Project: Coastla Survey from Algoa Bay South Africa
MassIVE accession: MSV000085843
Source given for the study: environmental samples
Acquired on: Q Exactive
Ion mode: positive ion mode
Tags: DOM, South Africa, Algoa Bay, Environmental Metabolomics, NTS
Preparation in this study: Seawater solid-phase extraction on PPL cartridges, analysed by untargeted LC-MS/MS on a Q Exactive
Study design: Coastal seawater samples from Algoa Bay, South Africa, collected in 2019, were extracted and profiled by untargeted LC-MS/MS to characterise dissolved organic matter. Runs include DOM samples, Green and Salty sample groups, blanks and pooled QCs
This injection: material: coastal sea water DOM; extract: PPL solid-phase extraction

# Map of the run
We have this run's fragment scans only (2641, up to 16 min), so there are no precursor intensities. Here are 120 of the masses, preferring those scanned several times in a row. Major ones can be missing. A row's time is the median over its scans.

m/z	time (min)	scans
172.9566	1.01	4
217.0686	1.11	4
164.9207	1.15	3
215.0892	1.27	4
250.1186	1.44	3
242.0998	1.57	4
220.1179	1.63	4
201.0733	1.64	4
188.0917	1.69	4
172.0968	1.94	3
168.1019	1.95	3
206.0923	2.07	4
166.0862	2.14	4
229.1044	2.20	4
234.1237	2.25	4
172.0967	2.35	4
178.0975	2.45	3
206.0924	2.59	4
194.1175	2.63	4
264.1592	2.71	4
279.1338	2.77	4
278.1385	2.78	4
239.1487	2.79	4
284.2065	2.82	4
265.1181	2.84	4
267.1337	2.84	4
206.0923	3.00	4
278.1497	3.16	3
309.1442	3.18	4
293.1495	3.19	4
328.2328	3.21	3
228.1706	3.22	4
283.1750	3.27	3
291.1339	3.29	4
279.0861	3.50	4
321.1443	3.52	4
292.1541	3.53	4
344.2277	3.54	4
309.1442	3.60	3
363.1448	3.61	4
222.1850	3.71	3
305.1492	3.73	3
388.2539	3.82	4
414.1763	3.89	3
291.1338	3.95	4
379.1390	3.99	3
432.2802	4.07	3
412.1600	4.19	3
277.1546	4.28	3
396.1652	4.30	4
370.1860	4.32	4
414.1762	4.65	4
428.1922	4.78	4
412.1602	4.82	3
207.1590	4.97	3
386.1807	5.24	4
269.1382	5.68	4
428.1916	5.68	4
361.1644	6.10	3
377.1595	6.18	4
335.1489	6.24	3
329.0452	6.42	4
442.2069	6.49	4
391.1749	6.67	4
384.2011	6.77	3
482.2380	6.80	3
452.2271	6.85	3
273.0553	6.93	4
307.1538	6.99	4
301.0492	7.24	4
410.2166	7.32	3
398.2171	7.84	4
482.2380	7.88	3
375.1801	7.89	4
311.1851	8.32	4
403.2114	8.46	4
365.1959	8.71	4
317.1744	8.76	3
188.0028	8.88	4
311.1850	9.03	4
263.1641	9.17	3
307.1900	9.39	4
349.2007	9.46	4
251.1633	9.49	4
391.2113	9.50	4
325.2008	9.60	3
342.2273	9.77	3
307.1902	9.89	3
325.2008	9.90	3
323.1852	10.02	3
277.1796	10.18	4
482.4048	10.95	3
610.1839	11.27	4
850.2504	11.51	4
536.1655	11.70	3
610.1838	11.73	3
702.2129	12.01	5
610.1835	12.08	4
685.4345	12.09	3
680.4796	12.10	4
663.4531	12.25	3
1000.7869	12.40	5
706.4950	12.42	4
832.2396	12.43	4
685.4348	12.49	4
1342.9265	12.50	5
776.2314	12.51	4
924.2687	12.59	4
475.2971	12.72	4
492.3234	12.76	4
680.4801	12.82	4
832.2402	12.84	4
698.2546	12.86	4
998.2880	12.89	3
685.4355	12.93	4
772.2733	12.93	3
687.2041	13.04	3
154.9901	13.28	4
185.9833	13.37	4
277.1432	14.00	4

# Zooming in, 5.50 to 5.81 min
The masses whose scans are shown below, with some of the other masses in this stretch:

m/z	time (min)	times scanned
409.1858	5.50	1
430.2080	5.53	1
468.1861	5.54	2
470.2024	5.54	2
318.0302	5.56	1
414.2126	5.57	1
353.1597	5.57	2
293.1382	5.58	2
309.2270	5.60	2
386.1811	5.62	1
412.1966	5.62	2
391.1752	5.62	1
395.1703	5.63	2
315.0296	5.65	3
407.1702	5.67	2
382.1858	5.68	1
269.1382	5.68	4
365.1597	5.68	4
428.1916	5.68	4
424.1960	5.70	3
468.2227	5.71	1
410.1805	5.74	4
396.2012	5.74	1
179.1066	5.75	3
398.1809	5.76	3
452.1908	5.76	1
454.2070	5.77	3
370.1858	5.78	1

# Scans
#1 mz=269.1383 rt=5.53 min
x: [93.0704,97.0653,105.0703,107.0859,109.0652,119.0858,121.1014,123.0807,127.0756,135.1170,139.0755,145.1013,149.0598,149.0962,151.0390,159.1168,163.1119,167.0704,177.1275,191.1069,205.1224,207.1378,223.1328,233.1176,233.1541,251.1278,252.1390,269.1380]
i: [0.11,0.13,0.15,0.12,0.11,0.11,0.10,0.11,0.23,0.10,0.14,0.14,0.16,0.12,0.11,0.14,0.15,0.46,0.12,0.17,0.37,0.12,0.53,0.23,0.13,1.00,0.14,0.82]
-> C14H21O5+; most likely C14H20O5 as [M+H]+. No structure assigned.
Fragment ions:
93.0704 = C7H9+
97.0653 = C6H9O+
105.0703 = C8H9+
107.0859 = C8H11+
109.0652 = C7H9O+
119.0858 = C9H11+
127.0756 = C7H11O2+
135.1170 = C10H15+
139.0755 = C8H11O2+
149.0598 = C9H9O2+
151.0390 = C8H7O3+
163.1119 = C11H15O+
167.0704 = C9H11O3+
177.1275 = C12H17O+ (C2H4O4 lost)
191.1069 = C12H15O2+ (C2H6O3 lost)
205.1224 = C13H17O2+ (CH2O2 + H2O lost)
207.1378 = C13H19O2+ (CH2O3 lost)
223.1328 = C13H19O3+ (CH2O2 lost)
233.1176 = C14H17O3+ (2 H2O lost)
251.1278 = C14H19O4+ (H2O lost)
269.1380 = C14H21O5+ precursor

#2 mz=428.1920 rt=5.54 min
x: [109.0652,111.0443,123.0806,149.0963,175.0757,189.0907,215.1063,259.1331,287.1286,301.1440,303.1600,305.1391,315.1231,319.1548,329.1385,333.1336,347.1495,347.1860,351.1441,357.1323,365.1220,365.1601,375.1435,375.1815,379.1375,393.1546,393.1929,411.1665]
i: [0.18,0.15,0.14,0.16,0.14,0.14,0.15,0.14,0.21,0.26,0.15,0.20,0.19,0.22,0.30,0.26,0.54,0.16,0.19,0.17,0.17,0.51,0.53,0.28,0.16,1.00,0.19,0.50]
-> C20H30NO9+; most likely C20H26O9 as [M+NH4]+. No structure assigned.
Fragment ions:
109.0652 = C7H9O+
111.0443 = C6H7O2+
175.0757 = C11H11O2+
189.0907 = C12H13O2+
215.1063 = C14H15O2+
259.1331 = C16H19O3+
287.1286 = C17H19O4+
301.1440 = C18H21O4+
303.1600 = C18H23O4+
305.1391 = C17H21O5+
315.1231 = C18H19O5+
319.1548 = C18H23O5+
329.1385 = C19H21O5+
333.1336 = C18H21O6+
347.1495 = C19H23O6+
351.1441 = C18H23O7+ (C2H7NO2 lost)
357.1323 = C20H21O6+
365.1601 = C19H25O7+ (CH5NO2 lost)
375.1435 = C20H23O7+ (2 H2O + NH3 lost)
393.1546 = C20H25O8+ (H2O + NH3 lost)

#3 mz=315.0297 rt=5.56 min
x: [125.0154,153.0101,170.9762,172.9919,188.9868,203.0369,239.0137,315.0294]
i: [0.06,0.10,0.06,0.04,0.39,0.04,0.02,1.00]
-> C13H13Cl2N2O3+; most likely C13H12Cl2N2O3 as [M+H]+. No structure assigned. Class: Benzene and substituted derivatives.
Structure candidates for C13H12Cl2N2O3 [M+H]+, most likely first:
O=C(CO)OC(Cn1ccnc1)c1ccc(Cl)cc1Cl (in silico) 0.17
2-[1-(2,4-dichlorophenyl)-2-imidazol-1-ylethoxy]acetic acid, O=C(O)COC(Cn1ccnc1)c1ccc(Cl)cc1Cl 0.08
none of these 0.75
Fragment ions:
125.0154 = C7H6Cl+
153.0101 = C8H6ClO+
170.9762 = C8H5Cl2+
172.9919 = C8H7Cl2+
188.9868 = C8H7Cl2O+
203.0369 = C11H8ClN2+
239.0137 = C11H9Cl2N2+ (C2H4O3 lost)
315.0294 = C13H13Cl2N2O3+ precursor

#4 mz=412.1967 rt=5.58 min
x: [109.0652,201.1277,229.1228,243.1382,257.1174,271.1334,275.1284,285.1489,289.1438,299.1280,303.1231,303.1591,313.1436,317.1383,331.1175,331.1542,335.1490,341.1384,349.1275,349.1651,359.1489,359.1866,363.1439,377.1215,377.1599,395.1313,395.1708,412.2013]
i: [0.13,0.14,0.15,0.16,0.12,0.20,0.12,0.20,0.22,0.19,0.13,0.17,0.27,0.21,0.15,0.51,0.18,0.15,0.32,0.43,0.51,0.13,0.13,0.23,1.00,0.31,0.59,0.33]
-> C20H30NO8+; most likely C20H26O8 as [M+NH4]+. No structure assigned.
Fragment ions:
109.0652 = C7H9O+
201.1277 = C14H17O+
229.1228 = C15H17O2+
243.1382 = C16H19O2+
271.1334 = C17H19O3+
275.1284 = C16H19O4+
285.1489 = C18H21O3+
289.1438 = C17H21O4+
299.1280 = C18H19O4+
303.1231 = C17H19O5+
303.1591 = C18H23O4+
313.1436 = C19H21O4+
317.1383 = C18H21O5+
331.1175 = C18H19O6+
331.1542 = C19H23O5+
335.1490 = C18H23O6+ (C2H7NO2 lost)
341.1384 = C20H21O5+
349.1275 = C18H21O7+
349.1651 = C19H25O6+ (CH5NO2 lost)
359.1489 = C20H23O6+ (2 H2O + NH3 lost)
363.1439 = C19H23O7+
377.1599 = C20H25O7+ (H2O + NH3 lost)
395.1708 = C20H27O8+ (NH3 lost)
412.2013 = C20H30NO8+ precursor

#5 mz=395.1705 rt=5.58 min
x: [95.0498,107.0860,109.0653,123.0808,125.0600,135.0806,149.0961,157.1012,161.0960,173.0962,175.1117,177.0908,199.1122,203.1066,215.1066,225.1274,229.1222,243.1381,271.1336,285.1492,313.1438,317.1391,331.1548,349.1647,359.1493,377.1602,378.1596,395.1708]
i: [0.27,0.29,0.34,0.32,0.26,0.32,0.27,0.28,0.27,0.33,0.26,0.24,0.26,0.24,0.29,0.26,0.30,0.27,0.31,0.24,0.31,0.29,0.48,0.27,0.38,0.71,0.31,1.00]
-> C20H27O8+; most likely C20H26O8 as [M+H]+. No structure assigned.
Fragment ions:
95.0498 = C6H7O+
107.0860 = C8H11+
109.0653 = C7H9O+
125.0600 = C7H9O2+
175.1117 = C12H15O+
177.0908 = C11H13O2+
199.1122 = C14H15O+
203.1066 = C13H15O2+
215.1066 = C14H15O2+
225.1274 = C16H17O+
229.1222 = C15H17O2+
243.1381 = C16H19O2+
271.1336 = C17H19O3+
285.1492 = C18H21O3+
313.1438 = C19H21O4+
317.1391 = C18H21O5+ (C2H6O3 lost)
331.1548 = C19H23O5+ (CH2O2 + H2O lost)
349.1647 = C19H25O6+ (CH2O2 lost)
359.1493 = C20H23O6+ (2 H2O lost)
377.1602 = C20H25O7+ (H2O lost)
395.1708 = C20H27O8+ precursor

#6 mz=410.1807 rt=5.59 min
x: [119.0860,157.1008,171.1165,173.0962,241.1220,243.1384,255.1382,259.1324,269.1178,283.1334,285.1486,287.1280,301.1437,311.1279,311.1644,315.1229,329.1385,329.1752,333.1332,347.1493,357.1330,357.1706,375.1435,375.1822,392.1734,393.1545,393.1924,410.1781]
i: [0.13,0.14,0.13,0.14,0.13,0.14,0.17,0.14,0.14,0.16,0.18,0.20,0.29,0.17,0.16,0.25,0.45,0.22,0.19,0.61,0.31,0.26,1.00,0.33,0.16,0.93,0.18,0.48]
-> Composition C20H28NO8+; not identified further.
Fragment ions:
119.0860 = C9H11+
171.1165 = C13H15+
241.1220 = C16H17O2+
243.1384 = C16H19O2+
255.1382 = C17H19O2+
259.1324 = C16H19O3+
269.1178 = C17H17O3+
283.1334 = C18H19O3+
285.1486 = C18H21O3+
287.1280 = C17H19O4+
301.1437 = C18H21O4+
311.1279 = C19H19O4+
315.1229 = C18H19O5+
329.1385 = C19H21O5+
333.1332 = C18H21O6+ (C2H7NO2 lost)
347.1493 = C19H23O6+ (CH5NO2 lost)
357.1330 = C20H21O6+ (2 H2O + NH3 lost)
375.1435 = C20H23O7+ (H2O + NH3 lost)
393.1545 = C20H25O8+ (NH3 lost)
410.1781 = C20H28NO8+ precursor

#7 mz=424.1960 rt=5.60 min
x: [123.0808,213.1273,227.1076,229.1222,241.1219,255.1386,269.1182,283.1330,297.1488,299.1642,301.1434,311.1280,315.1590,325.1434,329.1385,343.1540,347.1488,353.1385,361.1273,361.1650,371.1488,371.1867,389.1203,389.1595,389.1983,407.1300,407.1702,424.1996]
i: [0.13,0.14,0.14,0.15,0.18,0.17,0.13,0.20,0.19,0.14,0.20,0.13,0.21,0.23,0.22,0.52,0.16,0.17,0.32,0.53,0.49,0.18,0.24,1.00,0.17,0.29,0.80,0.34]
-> C21H30NO8+; most likely C21H26O8 as [M+NH4]+. No structure assigned.
Fragment ions:
213.1273 = C15H17O+
227.1076 = C15H15O2+
229.1222 = C15H17O2+
241.1219 = C16H17O2+
255.1386 = C17H19O2+
283.1330 = C18H19O3+
297.1488 = C19H21O3+
299.1642 = C19H23O3+
301.1434 = C18H21O4+
311.1280 = C19H19O4+
315.1590 = C19H23O4+
325.1434 = C20H21O4+
329.1385 = C19H21O5+
343.1540 = C20H23O5+
347.1488 = C19H23O6+ (C2H7NO2 lost)
353.1385 = C21H21O5+
361.1273 = C19H21O7+
361.1650 = C20H25O6+ (CH5NO2 lost)
371.1488 = C21H23O6+ (2 H2O + NH3 lost)
389.1595 = C21H25O7+ (H2O + NH3 lost)
407.1702 = C21H27O8+ (NH3 lost)
424.1996 = C21H30NO8+ precursor

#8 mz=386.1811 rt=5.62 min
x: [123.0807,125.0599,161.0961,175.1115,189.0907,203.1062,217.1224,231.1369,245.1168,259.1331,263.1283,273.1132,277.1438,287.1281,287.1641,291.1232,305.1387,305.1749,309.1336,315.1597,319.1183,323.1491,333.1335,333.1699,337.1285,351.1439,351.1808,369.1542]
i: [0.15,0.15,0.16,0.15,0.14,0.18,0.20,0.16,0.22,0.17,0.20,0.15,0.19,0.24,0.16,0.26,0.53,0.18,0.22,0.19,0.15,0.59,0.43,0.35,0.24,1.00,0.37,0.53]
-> C18H28NO8+; most likely C18H24O8 as [M+NH4]+. No structure assigned.
Fragment ions:
125.0599 = C7H9O2+
175.1115 = C12H15O+
189.0907 = C12H13O2+
203.1062 = C13H15O2+
217.1224 = C14H17O2+
245.1168 = C15H17O3+
259.1331 = C16H19O3+
263.1283 = C15H19O4+
273.1132 = C16H17O4+
277.1438 = C16H21O4+
287.1281 = C17H19O4+
291.1232 = C16H19O5+
305.1387 = C17H21O5+
309.1336 = C16H21O6+ (C2H7NO2 lost)
319.1183 = C17H19O6+
323.1491 = C17H23O6+ (CH5NO2 lost)
333.1335 = C18H21O6+ (2 H2O + NH3 lost)
337.1285 = C17H21O7+
351.1439 = C18H23O7+ (H2O + NH3 lost)
369.1542 = C18H25O8+ (NH3 lost)

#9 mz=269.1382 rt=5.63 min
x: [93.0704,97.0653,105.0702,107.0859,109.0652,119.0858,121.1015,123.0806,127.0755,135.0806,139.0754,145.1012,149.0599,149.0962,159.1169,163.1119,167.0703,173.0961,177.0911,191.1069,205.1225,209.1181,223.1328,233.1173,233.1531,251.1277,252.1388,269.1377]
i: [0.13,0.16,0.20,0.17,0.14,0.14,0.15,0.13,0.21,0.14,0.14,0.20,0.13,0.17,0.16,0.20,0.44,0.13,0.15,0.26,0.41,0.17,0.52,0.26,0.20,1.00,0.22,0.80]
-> C14H21O5+; most likely C14H20O5 as [M+H]+. No structure assigned.
Fragment ions:
93.0704 = C7H9+
97.0653 = C6H9O+
105.0702 = C8H9+
107.0859 = C8H11+
109.0652 = C7H9O+
119.0858 = C9H11+
127.0755 = C7H11O2+
139.0754 = C8H11O2+
149.0599 = C9H9O2+
163.1119 = C11H15O+
167.0703 = C9H11O3+
177.0911 = C11H13O2+ (C3H8O3 lost)
191.1069 = C12H15O2+ (C2H6O3 lost)
205.1225 = C13H17O2+ (CH2O2 + H2O lost)
209.1181 = C12H17O3+ (C2H4O2 lost)
223.1328 = C13H19O3+ (CH2O2 lost)
233.1173 = C14H17O3+ (2 H2O lost)
251.1277 = C14H19O4+ (H2O lost)
269.1377 = C14H21O5+ precursor

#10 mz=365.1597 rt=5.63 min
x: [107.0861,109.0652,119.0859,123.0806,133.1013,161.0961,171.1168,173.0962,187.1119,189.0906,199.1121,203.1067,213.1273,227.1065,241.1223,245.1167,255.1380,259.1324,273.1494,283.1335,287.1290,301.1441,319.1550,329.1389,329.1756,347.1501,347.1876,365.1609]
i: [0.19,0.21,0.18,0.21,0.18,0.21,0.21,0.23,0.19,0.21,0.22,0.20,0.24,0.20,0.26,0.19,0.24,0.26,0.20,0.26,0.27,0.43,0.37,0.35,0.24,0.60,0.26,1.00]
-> Composition C19H25O7+; not identified further.
Fragment ions:
107.0861 = C8H11+
109.0652 = C7H9O+
119.0859 = C9H11+
171.1168 = C13H15+
187.1119 = C13H15O+
189.0906 = C12H13O2+
199.1121 = C14H15O+
203.1067 = C13H15O2+
213.1273 = C15H17O+
227.1065 = C15H15O2+
241.1223 = C16H17O2+
245.1167 = C15H17O3+
255.1380 = C17H19O2+
259.1324 = C16H19O3+
273.1494 = C17H21O3+ (C2H4O4 lost)
283.1335 = C18H19O3+
301.1441 = C18H21O4+ (CH2O2 + H2O lost)
319.1550 = C18H23O5+ (CH2O2 lost)
329.1389 = C19H21O5+ (2 H2O lost)
347.1501 = C19H23O6+ (H2O lost)
365.1609 = C19H25O7+ precursor

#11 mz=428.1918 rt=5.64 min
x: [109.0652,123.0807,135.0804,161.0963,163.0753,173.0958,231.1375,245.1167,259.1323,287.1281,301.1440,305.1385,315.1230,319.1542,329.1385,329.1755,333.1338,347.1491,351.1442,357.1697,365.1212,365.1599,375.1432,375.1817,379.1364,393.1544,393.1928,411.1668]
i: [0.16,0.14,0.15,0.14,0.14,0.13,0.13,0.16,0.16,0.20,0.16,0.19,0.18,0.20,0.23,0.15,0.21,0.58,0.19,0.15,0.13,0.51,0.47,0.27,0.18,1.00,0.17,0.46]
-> C20H30NO9+; most likely C20H26O9 as [M+NH4]+. No structure assigned.
Fragment ions:
109.0652 = C7H9O+
163.0753 = C10H11O2+
231.1375 = C15H19O2+
245.1167 = C15H17O3+
259.1323 = C16H19O3+
287.1281 = C17H19O4+
301.1440 = C18H21O4+
305.1385 = C17H21O5+
315.1230 = C18H19O5+
319.1542 = C18H23O5+
329.1385 = C19H21O5+
333.1338 = C18H21O6+
347.1491 = C19H23O6+
351.1442 = C18H23O7+ (C2H7NO2 lost)
365.1599 = C19H25O7+ (CH5NO2 lost)
375.1432 = C20H23O7+ (2 H2O + NH3 lost)
393.1544 = C20H25O8+ (H2O + NH3 lost)

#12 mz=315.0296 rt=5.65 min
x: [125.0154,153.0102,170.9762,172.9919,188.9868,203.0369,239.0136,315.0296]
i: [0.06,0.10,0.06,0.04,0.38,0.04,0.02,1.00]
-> C13H13Cl2N2O3+; most likely C13H12Cl2N2O3 as [M+H]+. No structure assigned.
Structure candidates for C13H12Cl2N2O3 [M+H]+, most likely first:
O=C(CO)OC(Cn1ccnc1)c1ccc(Cl)cc1Cl (in silico) 0.17
2-[1-(2,4-dichlorophenyl)-2-imidazol-1-ylethoxy]acetic acid, O=C(O)COC(Cn1ccnc1)c1ccc(Cl)cc1Cl 0.08
none of these 0.75
Fragment ions:
125.0154 = C7H6Cl+
153.0102 = C8H6ClO+
170.9762 = C8H5Cl2+
172.9919 = C8H7Cl2+
188.9868 = C8H7Cl2O+
203.0369 = C11H8ClN2+
239.0136 = C11H9Cl2N2+ (C2H4O3 lost)
315.0296 = C13H13Cl2N2O3+ precursor

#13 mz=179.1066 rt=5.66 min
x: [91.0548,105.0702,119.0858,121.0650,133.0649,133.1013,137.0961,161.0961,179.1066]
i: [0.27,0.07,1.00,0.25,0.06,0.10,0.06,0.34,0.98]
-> Composition C11H15O2+; not identified further.
Fragment ions:
91.0548 = C7H7+ (C4H8O2 lost)
105.0702 = C8H9+ (C3H6O2 lost)
119.0858 = C9H11+ (C2H4O2 lost)
121.0650 = C8H9O+ (C3H6O lost)
133.0649 = C9H9O+ (C2H6O lost)
137.0961 = C9H13O+ (C2H2O lost)
179.1066 = C11H15O2+ precursor

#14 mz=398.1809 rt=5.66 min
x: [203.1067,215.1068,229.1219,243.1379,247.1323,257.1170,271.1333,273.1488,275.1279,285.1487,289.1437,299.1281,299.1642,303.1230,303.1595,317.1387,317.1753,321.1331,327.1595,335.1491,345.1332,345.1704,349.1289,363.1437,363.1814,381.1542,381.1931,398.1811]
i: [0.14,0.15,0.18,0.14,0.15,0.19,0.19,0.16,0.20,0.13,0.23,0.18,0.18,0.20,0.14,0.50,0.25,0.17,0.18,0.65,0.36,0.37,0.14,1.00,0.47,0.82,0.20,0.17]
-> C19H28NO8+; most likely C19H24O8 as [M+NH4]+. No structure assigned.
Fragment ions:
203.1067 = C13H15O2+
215.1068 = C14H15O2+
229.1219 = C15H17O2+
243.1379 = C16H19O2+
247.1323 = C15H19O3+
257.1170 = C16H17O3+
271.1333 = C17H19O3+
273.1488 = C17H21O3+
275.1279 = C16H19O4+
285.1487 = C18H21O3+
289.1437 = C17H21O4+
299.1281 = C18H19O4+
303.1230 = C17H19O5+
303.1595 = C18H23O4+ (CH5NO4 lost)
317.1387 = C18H21O5+
321.1331 = C17H21O6+ (C2H7NO2 lost)
335.1491 = C18H23O6+ (CH5NO2 lost)
345.1332 = C19H21O6+ (2 H2O + NH3 lost)
349.1289 = C18H21O7+
363.1437 = C19H23O7+ (H2O + NH3 lost)
381.1542 = C19H25O8+ (NH3 lost)
398.1811 = C19H28NO8+ precursor

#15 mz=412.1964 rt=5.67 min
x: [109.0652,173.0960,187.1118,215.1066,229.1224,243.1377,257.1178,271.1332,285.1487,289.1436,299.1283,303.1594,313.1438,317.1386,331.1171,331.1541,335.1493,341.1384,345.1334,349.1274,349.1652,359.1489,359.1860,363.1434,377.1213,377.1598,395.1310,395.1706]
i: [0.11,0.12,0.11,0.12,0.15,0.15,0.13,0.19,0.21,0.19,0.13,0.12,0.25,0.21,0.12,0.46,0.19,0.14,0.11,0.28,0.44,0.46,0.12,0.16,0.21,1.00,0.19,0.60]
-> C20H30NO8+; most likely C20H26O8 as [M+NH4]+. No structure assigned.
Fragment ions:
109.0652 = C7H9O+
187.1118 = C13H15O+
215.1066 = C14H15O2+
229.1224 = C15H17O2+
243.1377 = C16H19O2+
271.1332 = C17H19O3+
285.1487 = C18H21O3+
289.1436 = C17H21O4+
299.1283 = C18H19O4+
303.1594 = C18H23O4+
313.1438 = C19H21O4+
317.1386 = C18H21O5+
331.1171 = C18H19O6+
331.1541 = C19H23O5+
335.1493 = C18H23O6+ (C2H7NO2 lost)
341.1384 = C20H21O5+
345.1334 = C19H21O6+
349.1274 = C18H21O7+
349.1652 = C19H25O6+ (CH5NO2 lost)
359.1489 = C20H23O6+ (2 H2O + NH3 lost)
363.1434 = C19H23O7+
377.1598 = C20H25O7+ (H2O + NH3 lost)
395.1706 = C20H27O8+ (NH3 lost)

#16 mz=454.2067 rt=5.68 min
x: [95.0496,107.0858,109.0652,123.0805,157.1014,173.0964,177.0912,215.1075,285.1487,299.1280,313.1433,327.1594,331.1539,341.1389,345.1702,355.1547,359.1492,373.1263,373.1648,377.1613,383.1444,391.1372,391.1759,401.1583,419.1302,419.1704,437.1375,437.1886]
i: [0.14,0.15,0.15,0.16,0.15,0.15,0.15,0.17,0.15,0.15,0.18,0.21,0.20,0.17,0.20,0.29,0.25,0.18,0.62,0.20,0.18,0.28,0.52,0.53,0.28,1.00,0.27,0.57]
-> C22H32NO9+; most likely C22H28O9 as [M+NH4]+. No structure assigned.
Fragment ions:
95.0496 = C6H7O+
107.0858 = C8H11+
109.0652 = C7H9O+
177.0912 = C11H13O2+
215.1075 = C14H15O2+
285.1487 = C18H21O3+
313.1433 = C19H21O4+
327.1594 = C20H23O4+
331.1539 = C19H23O5+
341.1389 = C20H21O5+
345.1702 = C20H25O5+
355.1547 = C21H23O5+
359.1492 = C20H23O6+
373.1648 = C21H25O6+
391.1759 = C21H27O7+ (CH5NO2 lost)
419.1704 = C22H27O8+ (H2O + NH3 lost)

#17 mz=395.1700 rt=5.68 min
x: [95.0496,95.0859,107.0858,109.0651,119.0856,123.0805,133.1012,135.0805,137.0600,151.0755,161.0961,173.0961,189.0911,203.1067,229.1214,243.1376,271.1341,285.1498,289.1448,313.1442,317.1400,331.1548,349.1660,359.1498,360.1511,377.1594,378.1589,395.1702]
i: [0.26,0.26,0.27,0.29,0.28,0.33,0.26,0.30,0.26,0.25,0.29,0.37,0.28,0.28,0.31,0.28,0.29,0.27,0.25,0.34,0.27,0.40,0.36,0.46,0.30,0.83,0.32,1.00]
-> C20H27O8+; most likely C20H26O8 as [M+H]+. No structure assigned.
Structure candidates for C20H26O8 [M+H]+, most likely first:
Glaucarubolone, CC1=CC(=O)C(O)C2(C)C1CC1OC(=O)C(O)C3C(C)C(O)C4(O)OCC13C42 0.08
CC1=CC(=O)CC2(C)C1CC1OC(=O)C(O)C3(O)C4(C)OCC13C2C(O)C4O 0.03
none of these 0.89
Fragment ions:
95.0496 = C6H7O+
95.0859 = C7H11+
107.0858 = C8H11+
109.0651 = C7H9O+
119.0856 = C9H11+
137.0600 = C8H9O2+
151.0755 = C9H11O2+
189.0911 = C12H13O2+
203.1067 = C13H15O2+
243.1376 = C16H19O2+
313.1442 = C19H21O4+
331.1548 = C19H23O5+ (CH2O2 + H2O lost)
359.1498 = C20H23O6+ (2 H2O lost)
377.1594 = C20H25O7+ (H2O lost)
395.1702 = C20H27O8+ precursor

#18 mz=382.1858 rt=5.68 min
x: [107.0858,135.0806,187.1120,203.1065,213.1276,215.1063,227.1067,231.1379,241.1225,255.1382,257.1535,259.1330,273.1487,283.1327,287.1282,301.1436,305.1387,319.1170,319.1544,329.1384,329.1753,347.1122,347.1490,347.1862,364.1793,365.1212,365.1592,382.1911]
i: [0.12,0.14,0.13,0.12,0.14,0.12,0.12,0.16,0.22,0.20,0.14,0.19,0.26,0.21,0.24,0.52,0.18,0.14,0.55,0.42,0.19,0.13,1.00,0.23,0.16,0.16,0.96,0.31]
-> C19H28NO7+; most likely C19H24O7 as [M+NH4]+. No structure assigned.
Fragment ions:
107.0858 = C8H11+
187.1120 = C13H15O+
203.1065 = C13H15O2+
213.1276 = C15H17O+
215.1063 = C14H15O2+
231.1379 = C15H19O2+
241.1225 = C16H17O2+
255.1382 = C17H19O2+
257.1535 = C17H21O2+
259.1330 = C16H19O3+
273.1487 = C17H21O3+
283.1327 = C18H19O3+
287.1282 = C17H19O4+
301.1436 = C18H21O4+
305.1387 = C17H21O5+ (C2H7NO2 lost)
319.1170 = C17H19O6+
319.1544 = C18H23O5+ (CH5NO2 lost)
329.1384 = C19H21O5+ (2 H2O + NH3 lost)
347.1490 = C19H23O6+ (H2O + NH3 lost)
365.1592 = C19H25O7+ (NH3 lost)

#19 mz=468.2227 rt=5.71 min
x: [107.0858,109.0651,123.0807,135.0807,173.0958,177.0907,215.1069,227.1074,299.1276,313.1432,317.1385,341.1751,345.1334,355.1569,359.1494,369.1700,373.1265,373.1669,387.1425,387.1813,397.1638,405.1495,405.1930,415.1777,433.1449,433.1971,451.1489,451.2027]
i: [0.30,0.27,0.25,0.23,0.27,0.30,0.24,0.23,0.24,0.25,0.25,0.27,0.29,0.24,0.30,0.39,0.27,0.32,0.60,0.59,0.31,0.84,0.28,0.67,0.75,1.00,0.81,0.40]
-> C23H34NO9+; most likely C23H30O9 as [M+NH4]+. No structure assigned.

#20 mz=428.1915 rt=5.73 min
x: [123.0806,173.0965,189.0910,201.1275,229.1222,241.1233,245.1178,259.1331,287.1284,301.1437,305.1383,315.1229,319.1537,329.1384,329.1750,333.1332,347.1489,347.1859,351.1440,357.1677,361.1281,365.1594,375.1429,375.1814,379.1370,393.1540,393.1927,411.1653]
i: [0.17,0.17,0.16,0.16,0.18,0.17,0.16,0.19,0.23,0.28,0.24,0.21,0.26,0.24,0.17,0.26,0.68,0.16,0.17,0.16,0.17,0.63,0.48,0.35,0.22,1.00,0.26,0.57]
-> C20H30NO9+; most likely C20H26O9 as [M+NH4]+. No structure assigned.
Fragment ions:
189.0910 = C12H13O2+
201.1275 = C14H17O+
229.1222 = C15H17O2+
245.1178 = C15H17O3+
259.1331 = C16H19O3+
287.1284 = C17H19O4+
301.1437 = C18H21O4+
305.1383 = C17H21O5+
315.1229 = C18H19O5+
319.1537 = C18H23O5+
329.1384 = C19H21O5+
333.1332 = C18H21O6+
347.1489 = C19H23O6+
351.1440 = C18H23O7+ (C2H7NO2 lost)
361.1281 = C19H21O7+
365.1594 = C19H25O7+ (CH5NO2 lost)
375.1429 = C20H23O7+ (2 H2O + NH3 lost)
393.1540 = C20H25O8+ (H2O + NH3 lost)
411.1653 = C20H27O9+ (NH3 lost)

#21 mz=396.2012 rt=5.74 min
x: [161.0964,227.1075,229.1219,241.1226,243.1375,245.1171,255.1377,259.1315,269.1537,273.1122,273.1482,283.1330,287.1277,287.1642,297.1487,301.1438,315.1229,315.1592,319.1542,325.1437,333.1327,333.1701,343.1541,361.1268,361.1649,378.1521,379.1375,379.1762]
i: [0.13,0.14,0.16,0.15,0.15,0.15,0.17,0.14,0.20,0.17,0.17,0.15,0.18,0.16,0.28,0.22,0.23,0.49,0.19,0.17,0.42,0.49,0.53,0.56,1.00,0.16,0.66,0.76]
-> C20H30NO7+; most likely C20H26O7 as [M+NH4]+. No structure assigned.
Fragment ions:
229.1219 = C15H17O2+
243.1375 = C16H19O2+
245.1171 = C15H17O3+
255.1377 = C17H19O2+
269.1537 = C18H21O2+
273.1482 = C17H21O3+
283.1330 = C18H19O3+
287.1277 = C17H19O4+
287.1642 = C18H23O3+
297.1487 = C19H21O3+
301.1438 = C18H21O4+
315.1229 = C18H19O5+
315.1592 = C19H23O4+
319.1542 = C18H23O5+ (C2H7NO2 lost)
325.1437 = C20H21O4+
333.1327 = C18H21O6+
333.1701 = C19H25O5+ (CH5NO2 lost)
343.1541 = C20H23O5+ (2 H2O + NH3 lost)
361.1649 = C20H25O6+ (H2O + NH3 lost)
379.1762 = C20H27O7+ (NH3 lost)

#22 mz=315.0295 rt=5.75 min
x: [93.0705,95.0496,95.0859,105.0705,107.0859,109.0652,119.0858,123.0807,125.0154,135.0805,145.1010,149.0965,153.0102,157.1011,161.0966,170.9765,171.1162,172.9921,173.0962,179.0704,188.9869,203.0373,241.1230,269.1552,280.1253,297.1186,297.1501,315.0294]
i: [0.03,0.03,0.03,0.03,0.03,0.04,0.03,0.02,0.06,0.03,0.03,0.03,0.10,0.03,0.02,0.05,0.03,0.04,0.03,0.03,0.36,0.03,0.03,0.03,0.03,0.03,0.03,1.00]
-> Best ion formula, uncertain: C13H13Cl2N2O3+.
Structure candidates for C13H12Cl2N2O3 [M+H]+, most likely first:
Cc1cc(NC(=O)C(C)Oc2cc(Cl)ccc2Cl)no1 0.07
COc1cc(Cl)c(CC(=O)Nc2cc(C)on2)cc1Cl 0.06
none of these 0.87
Fragment ions:
93.0705 = C7H9+
95.0496 = C6H7O+
95.0859 = C7H11+
105.0705 = C8H9+
107.0859 = C8H11+
109.0652 = C7H9O+
119.0858 = C9H11+
125.0154 = C7H6Cl+
153.0102 = C8H6ClO+
170.9765 = C8H5Cl2+
172.9921 = C8H7Cl2+
179.0704 = C10H11O3+
188.9869 = C8H7Cl2O+
203.0373 = C11H8ClN2+
315.0294 = C13H13Cl2N2O3+ precursor

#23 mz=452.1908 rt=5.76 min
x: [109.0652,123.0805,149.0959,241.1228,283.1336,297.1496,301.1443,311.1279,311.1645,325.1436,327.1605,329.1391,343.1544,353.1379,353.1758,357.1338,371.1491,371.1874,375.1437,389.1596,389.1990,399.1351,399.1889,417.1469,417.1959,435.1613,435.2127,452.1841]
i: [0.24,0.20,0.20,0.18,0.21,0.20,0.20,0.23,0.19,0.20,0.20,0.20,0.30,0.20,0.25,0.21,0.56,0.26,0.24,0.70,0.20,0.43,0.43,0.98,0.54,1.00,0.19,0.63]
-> Fragments with one fitting formula: 109.0652 C7H9O+. No formula scored well. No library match.

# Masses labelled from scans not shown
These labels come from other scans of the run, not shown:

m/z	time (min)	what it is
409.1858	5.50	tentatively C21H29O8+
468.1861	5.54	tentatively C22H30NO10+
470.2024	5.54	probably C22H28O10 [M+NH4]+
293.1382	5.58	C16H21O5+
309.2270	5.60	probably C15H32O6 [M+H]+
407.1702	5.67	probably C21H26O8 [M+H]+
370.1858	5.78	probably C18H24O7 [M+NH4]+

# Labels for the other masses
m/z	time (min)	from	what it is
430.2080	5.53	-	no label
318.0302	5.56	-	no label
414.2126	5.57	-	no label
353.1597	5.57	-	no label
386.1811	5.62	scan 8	probably C18H24O8 [M+NH4]+
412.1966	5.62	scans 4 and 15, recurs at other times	probably C20H26O8 [M+NH4]+ (perhaps background, or a peak's tail)
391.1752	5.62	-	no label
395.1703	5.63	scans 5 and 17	probably C20H26O8 [M+H]+
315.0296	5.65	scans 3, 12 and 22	probably C13H12Cl2N2O3 [M+H]+
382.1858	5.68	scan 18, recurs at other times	probably C19H24O7 [M+NH4]+ (perhaps background, or a peak's tail)
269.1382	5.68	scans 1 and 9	probably C14H20O5 [M+H]+
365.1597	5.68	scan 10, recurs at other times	C19H25O7+ (perhaps background, or a peak's tail)
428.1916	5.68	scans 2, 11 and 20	probably C20H26O9 [M+NH4]+
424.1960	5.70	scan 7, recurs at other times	probably C21H26O8 [M+NH4]+ (perhaps background, or a peak's tail)
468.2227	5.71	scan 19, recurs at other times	probably C23H30O9 [M+NH4]+ (perhaps background, or a peak's tail)
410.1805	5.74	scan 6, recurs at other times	C20H28NO8+ (perhaps background, or a peak's tail)
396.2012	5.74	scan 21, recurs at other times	probably C20H26O7 [M+NH4]+ (perhaps background, or a peak's tail)
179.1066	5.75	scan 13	C11H15O2+
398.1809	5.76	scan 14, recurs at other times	probably C19H24O8 [M+NH4]+ (perhaps background, or a peak's tail)
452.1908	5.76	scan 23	no label
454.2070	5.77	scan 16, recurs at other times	probably C22H28O9 [M+NH4]+ (perhaps background, or a peak's tail)